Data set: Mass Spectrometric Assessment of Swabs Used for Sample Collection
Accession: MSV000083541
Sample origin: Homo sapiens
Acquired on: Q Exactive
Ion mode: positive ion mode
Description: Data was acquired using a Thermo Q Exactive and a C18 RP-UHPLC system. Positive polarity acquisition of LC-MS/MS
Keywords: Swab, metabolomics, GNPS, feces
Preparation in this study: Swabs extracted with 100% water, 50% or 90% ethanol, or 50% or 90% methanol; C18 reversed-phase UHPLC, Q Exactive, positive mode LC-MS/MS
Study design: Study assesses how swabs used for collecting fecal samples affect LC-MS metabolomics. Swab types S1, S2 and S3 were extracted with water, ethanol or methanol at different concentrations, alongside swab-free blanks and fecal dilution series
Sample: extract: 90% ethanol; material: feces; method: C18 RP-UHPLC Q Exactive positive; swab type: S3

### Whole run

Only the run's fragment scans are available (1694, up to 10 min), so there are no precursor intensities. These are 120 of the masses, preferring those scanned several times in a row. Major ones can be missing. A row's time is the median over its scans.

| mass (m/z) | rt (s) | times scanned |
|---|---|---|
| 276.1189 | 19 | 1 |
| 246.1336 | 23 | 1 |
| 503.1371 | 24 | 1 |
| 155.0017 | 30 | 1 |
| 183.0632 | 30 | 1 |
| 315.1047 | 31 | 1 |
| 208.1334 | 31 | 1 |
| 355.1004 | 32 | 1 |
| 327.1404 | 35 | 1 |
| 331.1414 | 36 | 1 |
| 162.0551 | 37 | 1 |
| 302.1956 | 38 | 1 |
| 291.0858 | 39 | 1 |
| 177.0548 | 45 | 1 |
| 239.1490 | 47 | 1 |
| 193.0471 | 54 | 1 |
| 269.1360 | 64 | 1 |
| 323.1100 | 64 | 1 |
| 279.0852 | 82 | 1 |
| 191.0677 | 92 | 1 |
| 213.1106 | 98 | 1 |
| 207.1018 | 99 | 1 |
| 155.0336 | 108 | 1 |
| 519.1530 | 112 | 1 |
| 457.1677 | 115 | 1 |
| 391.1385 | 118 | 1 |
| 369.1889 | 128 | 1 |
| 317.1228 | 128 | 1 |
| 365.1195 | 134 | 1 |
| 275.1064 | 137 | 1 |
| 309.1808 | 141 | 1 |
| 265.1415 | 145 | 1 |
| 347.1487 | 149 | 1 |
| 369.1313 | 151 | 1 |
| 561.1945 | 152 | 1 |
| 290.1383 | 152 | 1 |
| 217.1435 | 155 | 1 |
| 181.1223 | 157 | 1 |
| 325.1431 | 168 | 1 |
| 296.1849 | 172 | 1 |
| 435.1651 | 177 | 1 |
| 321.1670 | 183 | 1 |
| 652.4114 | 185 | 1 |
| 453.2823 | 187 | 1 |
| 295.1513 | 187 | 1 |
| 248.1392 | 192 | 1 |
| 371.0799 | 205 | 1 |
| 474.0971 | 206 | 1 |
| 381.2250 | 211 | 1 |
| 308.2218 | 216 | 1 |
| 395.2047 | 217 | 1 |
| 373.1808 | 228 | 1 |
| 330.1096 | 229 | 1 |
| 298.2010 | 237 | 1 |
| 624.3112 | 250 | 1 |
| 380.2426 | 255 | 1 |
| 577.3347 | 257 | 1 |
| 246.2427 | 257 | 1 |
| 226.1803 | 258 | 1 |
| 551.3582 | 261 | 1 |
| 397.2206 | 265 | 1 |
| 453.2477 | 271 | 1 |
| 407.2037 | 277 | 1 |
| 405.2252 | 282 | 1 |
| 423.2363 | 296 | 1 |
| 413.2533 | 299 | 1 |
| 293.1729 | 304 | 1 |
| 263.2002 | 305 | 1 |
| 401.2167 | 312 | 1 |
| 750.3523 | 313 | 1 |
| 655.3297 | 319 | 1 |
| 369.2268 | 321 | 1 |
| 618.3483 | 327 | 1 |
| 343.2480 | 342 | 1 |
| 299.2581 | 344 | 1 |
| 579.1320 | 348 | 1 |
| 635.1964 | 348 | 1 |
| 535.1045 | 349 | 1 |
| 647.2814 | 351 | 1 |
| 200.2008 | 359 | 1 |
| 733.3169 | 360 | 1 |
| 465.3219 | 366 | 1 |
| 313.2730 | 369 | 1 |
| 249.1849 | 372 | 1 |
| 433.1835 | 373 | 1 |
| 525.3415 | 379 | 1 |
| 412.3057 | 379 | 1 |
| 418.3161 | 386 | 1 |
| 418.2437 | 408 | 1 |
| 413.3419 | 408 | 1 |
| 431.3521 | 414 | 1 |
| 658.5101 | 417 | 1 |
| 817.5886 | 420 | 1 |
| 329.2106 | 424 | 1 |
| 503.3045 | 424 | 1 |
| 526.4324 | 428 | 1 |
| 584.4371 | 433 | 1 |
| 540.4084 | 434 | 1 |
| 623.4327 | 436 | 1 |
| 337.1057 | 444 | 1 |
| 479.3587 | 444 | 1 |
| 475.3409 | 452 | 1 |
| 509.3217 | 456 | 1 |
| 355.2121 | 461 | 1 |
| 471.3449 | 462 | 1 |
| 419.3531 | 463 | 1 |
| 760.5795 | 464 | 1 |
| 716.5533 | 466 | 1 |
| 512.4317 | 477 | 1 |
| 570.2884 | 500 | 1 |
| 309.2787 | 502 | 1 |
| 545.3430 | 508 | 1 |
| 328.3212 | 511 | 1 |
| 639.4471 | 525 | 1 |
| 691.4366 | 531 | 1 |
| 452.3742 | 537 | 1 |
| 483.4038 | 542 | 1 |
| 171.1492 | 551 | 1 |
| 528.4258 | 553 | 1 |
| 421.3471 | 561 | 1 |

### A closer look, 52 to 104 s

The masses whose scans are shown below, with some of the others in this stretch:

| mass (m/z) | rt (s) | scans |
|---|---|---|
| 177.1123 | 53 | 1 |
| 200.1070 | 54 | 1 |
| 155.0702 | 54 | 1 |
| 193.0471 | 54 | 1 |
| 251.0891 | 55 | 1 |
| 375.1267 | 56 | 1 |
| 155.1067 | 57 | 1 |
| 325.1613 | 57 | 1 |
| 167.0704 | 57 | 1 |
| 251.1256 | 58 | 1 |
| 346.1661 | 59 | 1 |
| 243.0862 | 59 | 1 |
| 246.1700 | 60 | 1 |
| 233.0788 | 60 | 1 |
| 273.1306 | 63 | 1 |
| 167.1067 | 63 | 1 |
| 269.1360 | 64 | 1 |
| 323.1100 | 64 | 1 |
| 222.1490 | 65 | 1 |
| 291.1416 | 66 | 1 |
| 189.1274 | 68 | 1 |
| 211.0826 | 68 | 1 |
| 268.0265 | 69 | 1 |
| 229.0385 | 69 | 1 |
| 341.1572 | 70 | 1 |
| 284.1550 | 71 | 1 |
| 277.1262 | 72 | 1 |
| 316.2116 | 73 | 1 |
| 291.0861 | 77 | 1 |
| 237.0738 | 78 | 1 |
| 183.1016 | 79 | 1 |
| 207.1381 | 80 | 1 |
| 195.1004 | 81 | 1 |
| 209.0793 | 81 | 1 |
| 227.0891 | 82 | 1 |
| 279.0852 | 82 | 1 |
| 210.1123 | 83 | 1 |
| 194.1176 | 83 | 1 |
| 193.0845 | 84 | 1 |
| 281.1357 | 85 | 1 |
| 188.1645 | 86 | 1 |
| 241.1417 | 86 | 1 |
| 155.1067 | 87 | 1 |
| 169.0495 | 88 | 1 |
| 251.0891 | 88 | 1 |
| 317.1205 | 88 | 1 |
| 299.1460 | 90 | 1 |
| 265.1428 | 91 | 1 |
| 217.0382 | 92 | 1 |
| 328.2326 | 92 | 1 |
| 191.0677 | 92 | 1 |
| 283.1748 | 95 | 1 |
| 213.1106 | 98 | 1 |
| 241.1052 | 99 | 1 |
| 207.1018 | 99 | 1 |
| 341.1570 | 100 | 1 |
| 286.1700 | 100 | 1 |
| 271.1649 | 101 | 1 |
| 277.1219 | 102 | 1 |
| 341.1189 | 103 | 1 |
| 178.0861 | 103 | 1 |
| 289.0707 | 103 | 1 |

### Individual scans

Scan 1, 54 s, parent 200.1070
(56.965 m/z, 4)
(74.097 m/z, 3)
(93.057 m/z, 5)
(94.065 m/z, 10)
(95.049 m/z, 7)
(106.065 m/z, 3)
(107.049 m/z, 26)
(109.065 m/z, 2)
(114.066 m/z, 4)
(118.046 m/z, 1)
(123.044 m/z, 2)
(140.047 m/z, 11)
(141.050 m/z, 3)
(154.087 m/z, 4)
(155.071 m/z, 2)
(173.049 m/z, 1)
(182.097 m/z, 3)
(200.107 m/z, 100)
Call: Likely formula C13H13NO ([M+H]+, ion C13H14NO+). Confidence 0.97.
Peak formulas, by exact mass:
- 200.107 C13H14NO+ precursor
- 182.097 C13H12N+ (loss of H2O)
- 109.065 C7H9O+ (loss of C6H5N)
- 107.049 C7H7O+ (loss of C6H7N)
- 106.065 C7H8N+ (loss of C6H6O)
- 95.049 C6H7O+
- 94.065 C6H8N+
- 93.057 C6H7N+•

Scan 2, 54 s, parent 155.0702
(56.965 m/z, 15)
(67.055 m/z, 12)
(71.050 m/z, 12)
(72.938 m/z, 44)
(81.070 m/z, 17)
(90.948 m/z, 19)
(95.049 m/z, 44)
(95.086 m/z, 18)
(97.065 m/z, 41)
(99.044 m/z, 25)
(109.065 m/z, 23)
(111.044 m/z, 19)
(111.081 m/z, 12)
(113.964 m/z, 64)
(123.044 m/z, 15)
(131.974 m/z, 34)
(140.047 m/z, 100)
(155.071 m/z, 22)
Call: Likely formula C8H10O3 ([M+H]+, ion C8H11O3+). Confidence 0.95. Class: Phenols.
Peak formulas, by exact mass:
- 155.071 C8H11O3+ precursor
- 140.047 C7H8O3+•
- 123.044 C7H7O2+ (loss of CH4O)
- 111.081 C7H11O+ (loss of CO2)
- 111.044 C6H7O2+ (loss of C2H4O)
- 109.065 C7H9O+ (loss of CH2O2)
- 99.044 C5H7O2+ (loss of C3H4O)
- 97.065 C6H9O+ (loss of C2H2O2)
- 95.049 C6H7O+ (loss of C2H4O2)
- 81.070 C6H9+ (loss of C2H2O3)
- 71.050 C4H7O+ (loss of C4H4O2)
- 67.055 C5H7+ (loss of C3H4O3)
Ranked candidates for C8H10O3 [M+H]+:
- Syringol, COc1cccc(OC)c1O 34%
- 2,5-Dimethoxyphenol, COc1ccc(OC)c(O)c1 6%
- 2,4-Dimethoxyphenol, COc1ccc(O)c(OC)c1 4%
- not listed 56%

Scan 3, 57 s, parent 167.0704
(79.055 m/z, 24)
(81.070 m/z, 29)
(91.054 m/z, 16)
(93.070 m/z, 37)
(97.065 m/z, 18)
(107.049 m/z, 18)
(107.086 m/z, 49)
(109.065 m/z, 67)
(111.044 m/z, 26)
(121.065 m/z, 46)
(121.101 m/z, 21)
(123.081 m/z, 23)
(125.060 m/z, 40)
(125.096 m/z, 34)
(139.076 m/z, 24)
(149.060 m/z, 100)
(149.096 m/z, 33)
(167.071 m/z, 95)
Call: Level 4: C9H11O3+.
Peak formulas, by exact mass:
- 167.071 C9H11O3+ precursor
- 149.060 C9H9O2+ (loss of H2O)
- 139.076 C8H11O2+ (loss of CO)
- 125.060 C7H9O2+ (loss of C2H2O)
- 123.081 C8H11O+ (loss of CO2)
- 121.065 C8H9O+ (loss of CH2O2)
- 111.044 C6H7O2+ (loss of C3H4O)
- 109.065 C7H9O+ (loss of C2H2O2)
- 107.049 C7H7O+ (loss of C2H4O2)
- 97.065 C6H9O+ (loss of C3H2O2)
- 93.070 C7H9+ (loss of C2H2O3)
- 91.054 C7H7+ (loss of C2H4O3)
- 81.070 C6H9+ (loss of C3H2O3)
- 79.055 C6H7+ (loss of C3H4O3)

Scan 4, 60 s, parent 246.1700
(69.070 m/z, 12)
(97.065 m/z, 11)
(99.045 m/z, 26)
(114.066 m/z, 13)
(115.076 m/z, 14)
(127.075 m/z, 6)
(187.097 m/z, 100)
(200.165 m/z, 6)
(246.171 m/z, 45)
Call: Ion formula probably C12H24NO4+. Confidence 0.90. Class: Organonitrogen compounds.
Peak formulas, by exact mass:
- 246.171 C12H24NO4+ precursor
- 200.165 C11H22NO2+ (loss of CH2O2)
- 187.097 C9H15O4+ (loss of C3H9N)
- 127.075 C7H11O2+
- 115.076 C6H11O2+
- 99.045 C5H7O2+
- 97.065 C6H9O+
- 69.070 C5H9+

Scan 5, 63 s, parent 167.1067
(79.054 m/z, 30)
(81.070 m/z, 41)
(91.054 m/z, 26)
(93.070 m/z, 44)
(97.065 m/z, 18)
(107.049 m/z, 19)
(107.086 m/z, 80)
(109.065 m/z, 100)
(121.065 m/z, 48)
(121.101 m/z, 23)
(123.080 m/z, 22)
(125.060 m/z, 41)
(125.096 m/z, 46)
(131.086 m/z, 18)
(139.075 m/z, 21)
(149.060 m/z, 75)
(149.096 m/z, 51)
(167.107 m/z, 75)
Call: Ion formula C10H15O2+; adduct and structure open. Confidence 1.00.
Peak formulas, by exact mass:
- 167.107 C10H15O2+ precursor
- 149.096 C10H13O+ (loss of H2O)
- 139.075 C8H11O2+ (loss of C2H4)
- 131.086 C10H11+ (loss of 2 H2O)
- 125.060 C7H9O2+ (loss of C3H6)
- 123.080 C8H11O+ (loss of C2H4O)
- 121.065 C8H9O+ (loss of C2H6O)
- 109.065 C7H9O+ (loss of C3H6O)
- 107.086 C8H11+ (loss of C2H4O2)
- 107.049 C7H7O+ (loss of C3H8O)
- 97.065 C6H9O+ (loss of C4H6O)
- 93.070 C7H9+ (loss of C3H6O2)
- 91.054 C7H7+ (loss of C3H8O2)
- 81.070 C6H9+ (loss of C4H6O2)
- 79.054 C6H7+ (loss of C4H8O2)

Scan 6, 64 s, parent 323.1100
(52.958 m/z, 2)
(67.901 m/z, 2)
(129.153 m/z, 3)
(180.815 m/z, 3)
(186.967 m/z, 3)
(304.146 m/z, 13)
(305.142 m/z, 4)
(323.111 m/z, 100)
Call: Ion formula probably C14H20NaO7+.

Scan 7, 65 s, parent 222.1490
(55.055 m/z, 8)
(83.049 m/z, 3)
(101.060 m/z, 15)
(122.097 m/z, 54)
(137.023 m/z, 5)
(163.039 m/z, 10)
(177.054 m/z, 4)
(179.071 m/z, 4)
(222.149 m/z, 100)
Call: Ion formula C13H20NO2+; adduct and structure open. Confidence 1.00.
Peak formulas, by exact mass:
- 222.149 C13H20NO2+ precursor
- 122.097 C8H12N+
- 101.060 C5H9O2+
- 83.049 C5H7O+
- 55.055 C4H7+
Ranked candidates for C13H20NO2 [M]+:
- Cc1cc(C)[n+](CCCCC(=O)O)c(C)c1 (in silico) 14%
- not listed 86%

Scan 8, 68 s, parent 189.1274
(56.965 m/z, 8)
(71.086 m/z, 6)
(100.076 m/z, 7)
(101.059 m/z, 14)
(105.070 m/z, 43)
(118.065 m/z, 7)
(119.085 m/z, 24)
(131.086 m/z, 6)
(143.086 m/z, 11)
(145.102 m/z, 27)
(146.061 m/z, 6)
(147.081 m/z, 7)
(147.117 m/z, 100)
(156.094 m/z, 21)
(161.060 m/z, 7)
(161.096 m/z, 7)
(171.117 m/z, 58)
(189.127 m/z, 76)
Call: Ion formula C13H17O+; adduct and structure open. Confidence 1.00.
Peak formulas, by exact mass:
- 189.127 C13H17O+ precursor
- 171.117 C13H15+ (loss of H2O)
- 161.096 C11H13O+ (loss of C2H4)
- 156.094 C12H12+•
- 147.117 C11H15+ (loss of C2H2O)
- 147.081 C10H11O+ (loss of C3H6)
- 145.102 C11H13+ (loss of C2H4O)
- 143.086 C11H11+ (loss of C2H6O)
- 131.086 C10H11+ (loss of C3H6O)
- 119.085 C9H11+ (loss of C4H6O)
- 105.070 C8H9+ (loss of C5H8O)
- 71.086 C5H11+

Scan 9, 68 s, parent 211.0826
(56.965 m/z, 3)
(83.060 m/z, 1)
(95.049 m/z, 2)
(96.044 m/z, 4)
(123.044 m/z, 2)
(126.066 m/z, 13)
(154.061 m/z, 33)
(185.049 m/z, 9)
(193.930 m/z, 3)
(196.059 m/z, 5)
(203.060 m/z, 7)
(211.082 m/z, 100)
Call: Likely formula C8H10N4O3 ([M+H]+, ion C8H11N4O3+). Confidence 0.98. Class: Imidazopyrimidines.
Peak formulas, by exact mass:
- 211.082 C8H11N4O3+ precursor
- 196.059 C7H8N4O3+•
- 154.061 C6H8N3O2+ (loss of C2H3NO)
- 126.066 C5H8N3O+ (loss of C3H3NO2)
- 96.044 C5H6NO+
- 95.049 C6H7O+
- 83.060 C4H7N2+
Ranked candidates for C8H10N4O3 [M+H]+:
- 1,3,7-trimethyluric acid, Cn1c(=O)c2c(nc(O)n2C)n(C)c1=O 14%
- 1,7,9-trimethyl-3H-purine-2,6,8-trione, Cn1c(=O)[nH]c2c(c1=O)n(C)c(=O)n2C 8%
- 1,3,9-trimethyluric acid, Cn1c(=O)c2[nH]c(=O)n(C)c2n(C)c1=O 6%
- not listed 72%

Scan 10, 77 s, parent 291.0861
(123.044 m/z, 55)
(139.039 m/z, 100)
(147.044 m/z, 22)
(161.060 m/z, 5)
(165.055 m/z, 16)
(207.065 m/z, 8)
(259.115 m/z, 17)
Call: Putatively epicatechin (C15H14O6, [M+H]+): C1c2c(O)cc(O)cc2OC(c2ccc(O)c(O)c2)C1O The isomer 3`,4,4`,5,7-Pentahydroxyflavan (Oc1cc(O)c2c(c1)OC(c1ccc(O)c(O)c1)CC2O) fits about as well.
Peak formulas, by exact mass:
- 207.065 C11H11O4+ (loss of C4H4O2)
- 165.055 C9H9O3+
- 161.060 C10H9O2+
- 147.044 C9H7O2+
- 139.039 C7H7O3+
- 123.044 C7H7O2+

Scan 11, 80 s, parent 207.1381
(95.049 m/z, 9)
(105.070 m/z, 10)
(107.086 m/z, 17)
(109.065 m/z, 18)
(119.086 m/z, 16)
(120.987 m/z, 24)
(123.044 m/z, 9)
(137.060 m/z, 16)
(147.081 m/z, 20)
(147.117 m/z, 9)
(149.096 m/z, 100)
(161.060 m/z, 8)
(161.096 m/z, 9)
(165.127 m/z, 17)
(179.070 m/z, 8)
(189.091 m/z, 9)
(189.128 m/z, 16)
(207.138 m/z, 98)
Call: Ion formula C13H19O2+; adduct and structure open. Confidence 1.00.
Peak formulas, by exact mass:
- 207.138 C13H19O2+ precursor
- 189.128 C13H17O+ (loss of H2O)
- 165.127 C11H17O+ (loss of C2H2O)
- 161.096 C11H13O+ (loss of C2H6O)
- 149.096 C10H13O+ (loss of C3H6O)
- 147.117 C11H15+ (loss of C2H4O2)
- 147.081 C10H11O+ (loss of C3H8O)
- 137.060 C8H9O2+ (loss of C5H10)
- 123.044 C7H7O2+ (loss of C6H12)
- 119.086 C9H11+ (loss of C4H8O2)
- 109.065 C7H9O+ (loss of C6H10O)
- 107.086 C8H11+
- 105.070 C8H9+
- 95.049 C6H7O+

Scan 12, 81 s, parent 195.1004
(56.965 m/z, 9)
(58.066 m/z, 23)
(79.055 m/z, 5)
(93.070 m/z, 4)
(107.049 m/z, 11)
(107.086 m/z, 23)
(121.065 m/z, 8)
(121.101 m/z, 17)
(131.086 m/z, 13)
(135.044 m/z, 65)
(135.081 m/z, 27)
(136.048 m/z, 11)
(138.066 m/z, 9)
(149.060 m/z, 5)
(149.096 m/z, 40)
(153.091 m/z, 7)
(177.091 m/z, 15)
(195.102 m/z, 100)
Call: Likely formula C11H14O3 ([M+H]+, ion C11H15O3+). Confidence 0.87.
Peak formulas, by exact mass:
- 195.102 C11H15O3+ precursor
- 177.091 C11H13O2+ (loss of H2O)
- 153.091 C9H13O2+ (loss of C2H2O)
- 149.096 C10H13O+ (loss of CH2O2)
- 149.060 C9H9O2+ (loss of C2H6O)
- 135.081 C9H11O+ (loss of C2H4O2)
- 135.044 C8H7O2+ (loss of C3H8O)
- 131.086 C10H11+ (loss of CH2O2 + H2O)
- 121.065 C8H9O+ (loss of C3H6O2)
- 107.086 C8H11+ (loss of C3H4O3)
- 107.049 C7H7O+ (loss of C4H8O2)
- 93.070 C7H9+
- 79.055 C6H7+
Ranked candidates for C11H14O3 [M+H]+:
- Galiellalactone, CC1C=C2C(=O)OC3CCC(C1)C23O 18%
- Dehydrololiolide, (R)-, CC1(C)CC(=O)CC2(C)OC(=O)C=C12 6%
- 4a,5-dimethyl-4,5,6,7-tetrahydroisochromene-1,3-dione, CC1CCC=C2C(=O)OC(=O)CC21C 4%
- 8-methyl-2-oxatricyclo[6.3.0.01,5]undecane-3,9-dione, CC12CCC3CC(=O)OC31CCC2=O 3%
- not listed 69%

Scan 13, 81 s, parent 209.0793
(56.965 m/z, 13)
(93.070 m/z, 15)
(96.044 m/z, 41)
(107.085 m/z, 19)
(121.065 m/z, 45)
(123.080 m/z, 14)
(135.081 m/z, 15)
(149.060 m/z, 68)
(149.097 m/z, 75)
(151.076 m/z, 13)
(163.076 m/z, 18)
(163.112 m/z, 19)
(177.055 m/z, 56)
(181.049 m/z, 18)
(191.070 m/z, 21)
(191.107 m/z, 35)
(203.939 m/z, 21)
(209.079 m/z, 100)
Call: Ion formula probably C9H14NaO4+. This scan alone may not settle the call.

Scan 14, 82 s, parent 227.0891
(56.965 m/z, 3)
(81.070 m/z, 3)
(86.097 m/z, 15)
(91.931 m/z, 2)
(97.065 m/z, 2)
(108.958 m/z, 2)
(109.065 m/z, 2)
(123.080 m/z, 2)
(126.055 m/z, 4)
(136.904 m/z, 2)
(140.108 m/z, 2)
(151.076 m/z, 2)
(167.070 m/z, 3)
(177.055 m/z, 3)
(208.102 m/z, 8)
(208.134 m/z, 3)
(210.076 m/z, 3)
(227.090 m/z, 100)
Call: Fragments with one fitting formula: 81.070 C6H9+.

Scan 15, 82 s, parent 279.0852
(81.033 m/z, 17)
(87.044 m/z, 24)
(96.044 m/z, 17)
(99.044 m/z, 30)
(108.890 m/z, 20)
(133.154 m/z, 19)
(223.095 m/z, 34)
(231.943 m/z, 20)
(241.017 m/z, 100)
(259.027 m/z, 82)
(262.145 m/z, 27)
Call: Ion formula probably C12H16NaO6+. This scan alone may not settle the call. Some main peaks are unassigned, so the spectrum may be mixed.

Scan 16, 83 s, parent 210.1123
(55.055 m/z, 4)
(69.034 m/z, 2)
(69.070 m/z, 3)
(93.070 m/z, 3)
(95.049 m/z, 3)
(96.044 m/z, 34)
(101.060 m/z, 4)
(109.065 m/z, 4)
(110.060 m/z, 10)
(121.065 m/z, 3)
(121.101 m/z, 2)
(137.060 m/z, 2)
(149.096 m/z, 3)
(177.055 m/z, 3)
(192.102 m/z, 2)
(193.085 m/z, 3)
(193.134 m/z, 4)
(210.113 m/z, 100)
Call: Ion formula C11H16NO3+; adduct and structure open. Confidence 0.97.
Peak formulas, by exact mass:
- 210.113 C11H16NO3+ precursor
- 193.085 C11H13O3+ (loss of NH3)
- 192.102 C11H14NO2+ (loss of H2O)
- 149.096 C10H13O+ (loss of CH3NO2)
- 137.060 C8H9O2+ (loss of C3H7NO)
- 121.065 C8H9O+ (loss of C3H7NO2)
- 110.060 C6H8NO+
- 109.065 C7H9O+
- 101.060 C5H9O2+
- 96.044 C5H6NO+
- 95.049 C6H7O+
- 93.070 C7H9+
- 69.070 C5H9+
- 69.034 C4H5O+
- 55.055 C4H7+

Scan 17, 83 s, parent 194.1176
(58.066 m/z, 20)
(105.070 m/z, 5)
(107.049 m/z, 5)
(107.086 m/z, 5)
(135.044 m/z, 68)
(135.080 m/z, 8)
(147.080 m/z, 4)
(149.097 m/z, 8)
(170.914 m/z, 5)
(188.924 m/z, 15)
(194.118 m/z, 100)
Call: [M]+ of C11H16NO2; a weak lead is (4-carboxyphenyl)methyl-trimethylazanium, C[N+](C)(C)Cc1ccc(C(=O)O)cc1 or something close to it. Confidence 0.51.
Peak formulas, by exact mass:
- 194.118 C11H16NO2+ precursor
- 149.097 C10H13O+ (loss of CH3NO)
- 147.080 C10H11O+ (loss of CH5NO)
- 135.080 C9H11O+ (loss of C2H5NO)
- 135.044 C8H7O2+ (loss of C3H9N)
- 107.086 C8H11+ (loss of C3H5NO2)
- 107.049 C7H7O+ (loss of C4H9NO)
- 105.070 C8H9+ (loss of C3H7NO2)
- 58.066 C3H8N+
Ranked candidates for C11H16NO2 [M]+:
- (4-carboxyphenyl)methyl-trimethylazanium, C[N+](C)(C)Cc1ccc(C(=O)O)cc1 48%
- (3-carboxyphenyl)methyl-trimethylazanium, C[N+](C)(C)Cc1cccc(C(=O)O)c1 3%
- not listed 49%

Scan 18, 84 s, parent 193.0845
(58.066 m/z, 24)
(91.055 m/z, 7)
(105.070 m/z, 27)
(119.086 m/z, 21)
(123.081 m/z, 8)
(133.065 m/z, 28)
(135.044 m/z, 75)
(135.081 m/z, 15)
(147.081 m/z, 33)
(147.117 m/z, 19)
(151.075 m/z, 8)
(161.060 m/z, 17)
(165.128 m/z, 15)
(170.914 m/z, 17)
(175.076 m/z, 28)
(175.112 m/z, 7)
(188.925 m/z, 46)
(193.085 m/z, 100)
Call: Ion formula probably C9H14NaO3+. This spectrum alone may not be enough to confirm it.

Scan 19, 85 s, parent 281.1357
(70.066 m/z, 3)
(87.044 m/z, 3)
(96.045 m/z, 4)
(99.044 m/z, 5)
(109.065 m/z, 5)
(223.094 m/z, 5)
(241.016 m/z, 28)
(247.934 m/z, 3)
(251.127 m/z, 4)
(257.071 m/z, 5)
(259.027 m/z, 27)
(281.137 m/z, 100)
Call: Fragments with one fitting formula: 109.065 C7H9O+, 99.044 C5H7O2+, 87.044 C4H7O2+, 70.066 C4H8N+.

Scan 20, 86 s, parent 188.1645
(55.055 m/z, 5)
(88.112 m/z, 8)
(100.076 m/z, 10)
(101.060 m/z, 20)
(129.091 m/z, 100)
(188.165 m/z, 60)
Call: Ion formula C10H22NO2+; adduct and structure open. Confidence 0.99.
Peak formulas, by exact mass:
- 188.165 C10H22NO2+ precursor
- 129.091 C7H13O2+ (loss of C3H9N)
- 101.060 C5H9O2+ (loss of C5H13N)
- 100.076 C5H10NO+ (loss of C5H12O)
- 88.112 C5H14N+
- 55.055 C4H7+

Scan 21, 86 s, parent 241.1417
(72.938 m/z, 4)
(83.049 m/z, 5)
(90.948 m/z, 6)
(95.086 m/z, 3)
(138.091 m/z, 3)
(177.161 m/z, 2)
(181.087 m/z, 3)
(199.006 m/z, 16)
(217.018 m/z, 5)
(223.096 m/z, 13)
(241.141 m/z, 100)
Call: No annotation.

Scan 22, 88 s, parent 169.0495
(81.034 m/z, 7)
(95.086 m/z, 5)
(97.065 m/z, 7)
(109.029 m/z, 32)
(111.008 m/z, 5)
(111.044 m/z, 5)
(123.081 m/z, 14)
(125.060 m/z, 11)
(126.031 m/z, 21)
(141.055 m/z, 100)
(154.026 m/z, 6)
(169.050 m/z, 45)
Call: Likely formula C8H8O4 ([M+H]+, ion C8H9O4+). Confidence 0.82.
Peak formulas, by exact mass:
- 169.050 C8H9O4+ precursor
- 141.055 C7H9O3+ (loss of CO)
- 126.031 C6H6O3+•
- 125.060 C7H9O2+ (loss of CO2)
- 111.044 C6H7O2+ (loss of C2H2O2)
- 111.008 C5H3O3+ (loss of C3H6O)
- 109.029 C6H5O2+ (loss of C2H4O2)
- 97.065 C6H9O+ (loss of C2O3)
- 81.034 C5H5O+ (loss of C3H4O3)

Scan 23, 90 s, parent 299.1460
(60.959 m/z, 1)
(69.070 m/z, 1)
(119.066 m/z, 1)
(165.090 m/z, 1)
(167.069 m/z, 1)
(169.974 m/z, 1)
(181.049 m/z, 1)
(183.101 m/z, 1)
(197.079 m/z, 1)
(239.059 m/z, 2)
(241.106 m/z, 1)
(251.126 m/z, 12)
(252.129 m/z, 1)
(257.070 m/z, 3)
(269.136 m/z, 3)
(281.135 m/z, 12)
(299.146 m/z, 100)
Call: Likely formula C13H24O6 ([M+Na]+, ion C13H24NaO6+). Confidence 0.92.
Peak formulas, by exact mass:
- 299.146 C13H24NaO6+ precursor
- 281.135 C13H22NaO5+ (loss of H2O)
- 269.136 C12H22NaO5+ (loss of CH2O)
- 251.126 C12H20NaO4+ (loss of CH4O2)
- 241.106 C10H18NaO5+ (loss of C3H6O)
- 197.079 C8H14NaO4+
- 183.101 C10H15O3+
- 167.069 C7H12NaO3+
- 69.070 C5H9+

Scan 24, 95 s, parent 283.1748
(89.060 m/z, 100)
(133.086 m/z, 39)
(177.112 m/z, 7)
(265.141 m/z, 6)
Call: [M+H]+, C12H26O7, C(O)COCCOCCOCCOCCOCCO, Hexaethylene glycol [level 2].
Peak formulas, by exact mass:
- 177.112 C8H17O4+ (*CCOCCOCCOCCO)
- 133.086 C6H13O3+ (*CCOCCOCCO)
- 89.060 C4H9O2+ (*CCOCCO)

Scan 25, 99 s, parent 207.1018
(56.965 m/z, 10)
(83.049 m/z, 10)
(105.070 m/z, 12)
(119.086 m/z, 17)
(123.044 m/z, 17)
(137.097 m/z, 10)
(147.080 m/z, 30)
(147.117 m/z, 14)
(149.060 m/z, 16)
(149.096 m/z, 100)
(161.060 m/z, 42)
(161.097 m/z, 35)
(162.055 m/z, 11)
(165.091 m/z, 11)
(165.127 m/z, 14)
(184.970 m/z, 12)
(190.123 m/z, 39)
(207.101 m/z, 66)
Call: Ion formula C12H15O3+; adduct and structure open. Confidence 1.00.
Peak formulas, by exact mass:
- 207.101 C12H15O3+ precursor
- 165.091 C10H13O2+ (loss of C2H2O)
- 161.097 C11H13O+ (loss of CH2O2)
- 161.060 C10H9O2+ (loss of C2H6O)
- 149.096 C10H13O+ (loss of C2H2O2)
- 149.060 C9H9O2+ (loss of C3H6O)
- 147.080 C10H11O+ (loss of C2H4O2)
- 137.097 C9H13O+ (loss of C3H2O2)
- 123.044 C7H7O2+ (loss of C5H8O)
- 119.086 C9H11+ (loss of C3H4O3)
- 105.070 C8H9+
- 83.049 C5H7O+

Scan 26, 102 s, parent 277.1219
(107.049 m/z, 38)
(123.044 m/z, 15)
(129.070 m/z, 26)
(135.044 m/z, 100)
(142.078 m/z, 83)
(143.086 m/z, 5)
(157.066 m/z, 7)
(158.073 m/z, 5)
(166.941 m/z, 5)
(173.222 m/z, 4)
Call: Ion formula C19H17O2+; adduct and structure open. Confidence 0.99.
Peak formulas, by exact mass:
- 157.066 C11H9O+
- 143.086 C11H11+
- 142.078 C11H10+•
- 135.044 C8H7O2+
- 129.070 C10H9+
- 123.044 C7H7O2+
- 107.049 C7H7O+

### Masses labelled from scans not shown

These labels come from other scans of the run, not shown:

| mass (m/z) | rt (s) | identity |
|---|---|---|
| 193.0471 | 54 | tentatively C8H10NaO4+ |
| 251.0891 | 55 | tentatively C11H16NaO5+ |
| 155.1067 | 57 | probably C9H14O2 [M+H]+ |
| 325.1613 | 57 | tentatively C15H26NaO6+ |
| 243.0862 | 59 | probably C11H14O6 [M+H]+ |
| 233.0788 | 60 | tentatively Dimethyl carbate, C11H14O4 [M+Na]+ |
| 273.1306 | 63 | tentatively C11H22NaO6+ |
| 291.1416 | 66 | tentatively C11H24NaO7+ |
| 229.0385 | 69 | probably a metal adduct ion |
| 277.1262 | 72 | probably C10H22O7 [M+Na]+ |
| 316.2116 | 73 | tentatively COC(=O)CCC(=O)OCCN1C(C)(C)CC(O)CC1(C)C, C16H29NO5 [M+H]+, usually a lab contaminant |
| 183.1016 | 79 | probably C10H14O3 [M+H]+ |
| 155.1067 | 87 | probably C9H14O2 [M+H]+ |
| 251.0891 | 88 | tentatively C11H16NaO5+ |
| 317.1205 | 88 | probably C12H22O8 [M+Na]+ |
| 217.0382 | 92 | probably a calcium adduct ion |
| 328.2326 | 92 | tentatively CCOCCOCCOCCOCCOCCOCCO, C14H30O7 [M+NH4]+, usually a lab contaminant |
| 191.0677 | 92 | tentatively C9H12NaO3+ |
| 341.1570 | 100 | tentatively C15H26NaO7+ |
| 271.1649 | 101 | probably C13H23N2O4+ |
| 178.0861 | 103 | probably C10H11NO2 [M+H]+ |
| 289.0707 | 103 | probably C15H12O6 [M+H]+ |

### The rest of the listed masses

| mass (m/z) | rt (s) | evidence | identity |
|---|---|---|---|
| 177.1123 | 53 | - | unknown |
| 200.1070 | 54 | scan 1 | probably C13H13NO [M+H]+ |
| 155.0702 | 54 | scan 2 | probably C8H10O3 [M+H]+ |
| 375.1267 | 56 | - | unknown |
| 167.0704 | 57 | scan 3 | C9H11O3+ |
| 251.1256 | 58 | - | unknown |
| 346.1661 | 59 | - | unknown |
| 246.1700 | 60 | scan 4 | tentatively C12H24NO4+ |
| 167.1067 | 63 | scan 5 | C10H15O2+ |
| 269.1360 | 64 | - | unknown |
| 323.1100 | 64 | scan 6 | tentatively C14H20NaO7+ |
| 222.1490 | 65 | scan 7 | C13H20NO2+ |
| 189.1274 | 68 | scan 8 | C13H17O+ |
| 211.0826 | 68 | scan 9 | probably C8H10N4O3 [M+H]+ |
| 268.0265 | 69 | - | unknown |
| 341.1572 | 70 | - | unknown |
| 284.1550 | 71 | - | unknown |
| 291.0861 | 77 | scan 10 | putatively epicatechin or an isomer, C15H14O6 [M+H]+ |
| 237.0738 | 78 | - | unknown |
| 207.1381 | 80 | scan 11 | C13H19O2+ |
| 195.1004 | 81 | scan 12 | probably C11H14O3 [M+H]+ |
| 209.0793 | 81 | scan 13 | tentatively C9H14NaO4+ |
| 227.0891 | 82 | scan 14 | unknown |
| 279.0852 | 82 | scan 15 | tentatively C12H16NaO6+ (the spectrum may be mixed) |
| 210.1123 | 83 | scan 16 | C11H16NO3+ |
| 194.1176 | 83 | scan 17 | tentatively (4-carboxyphenyl)methyl-trimethylazanium or an isomer, C11H16NO2 [M]+, usually a lab contaminant |
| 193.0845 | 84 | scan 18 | tentatively C9H14NaO3+ |
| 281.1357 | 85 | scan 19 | unknown |
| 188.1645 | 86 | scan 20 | C10H22NO2+ |
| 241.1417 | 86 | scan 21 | unknown |
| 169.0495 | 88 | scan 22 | probably C8H8O4 [M+H]+ |
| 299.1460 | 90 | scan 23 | probably C13H24O6 [M+Na]+ |
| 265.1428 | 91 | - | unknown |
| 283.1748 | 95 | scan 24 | putatively Hexaethylene glycol, C12H26O7 [M+H]+, usually a lab contaminant |
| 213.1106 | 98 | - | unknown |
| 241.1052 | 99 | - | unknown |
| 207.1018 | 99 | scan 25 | C12H15O3+ |
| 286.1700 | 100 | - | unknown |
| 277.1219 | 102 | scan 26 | C19H17O2+ |
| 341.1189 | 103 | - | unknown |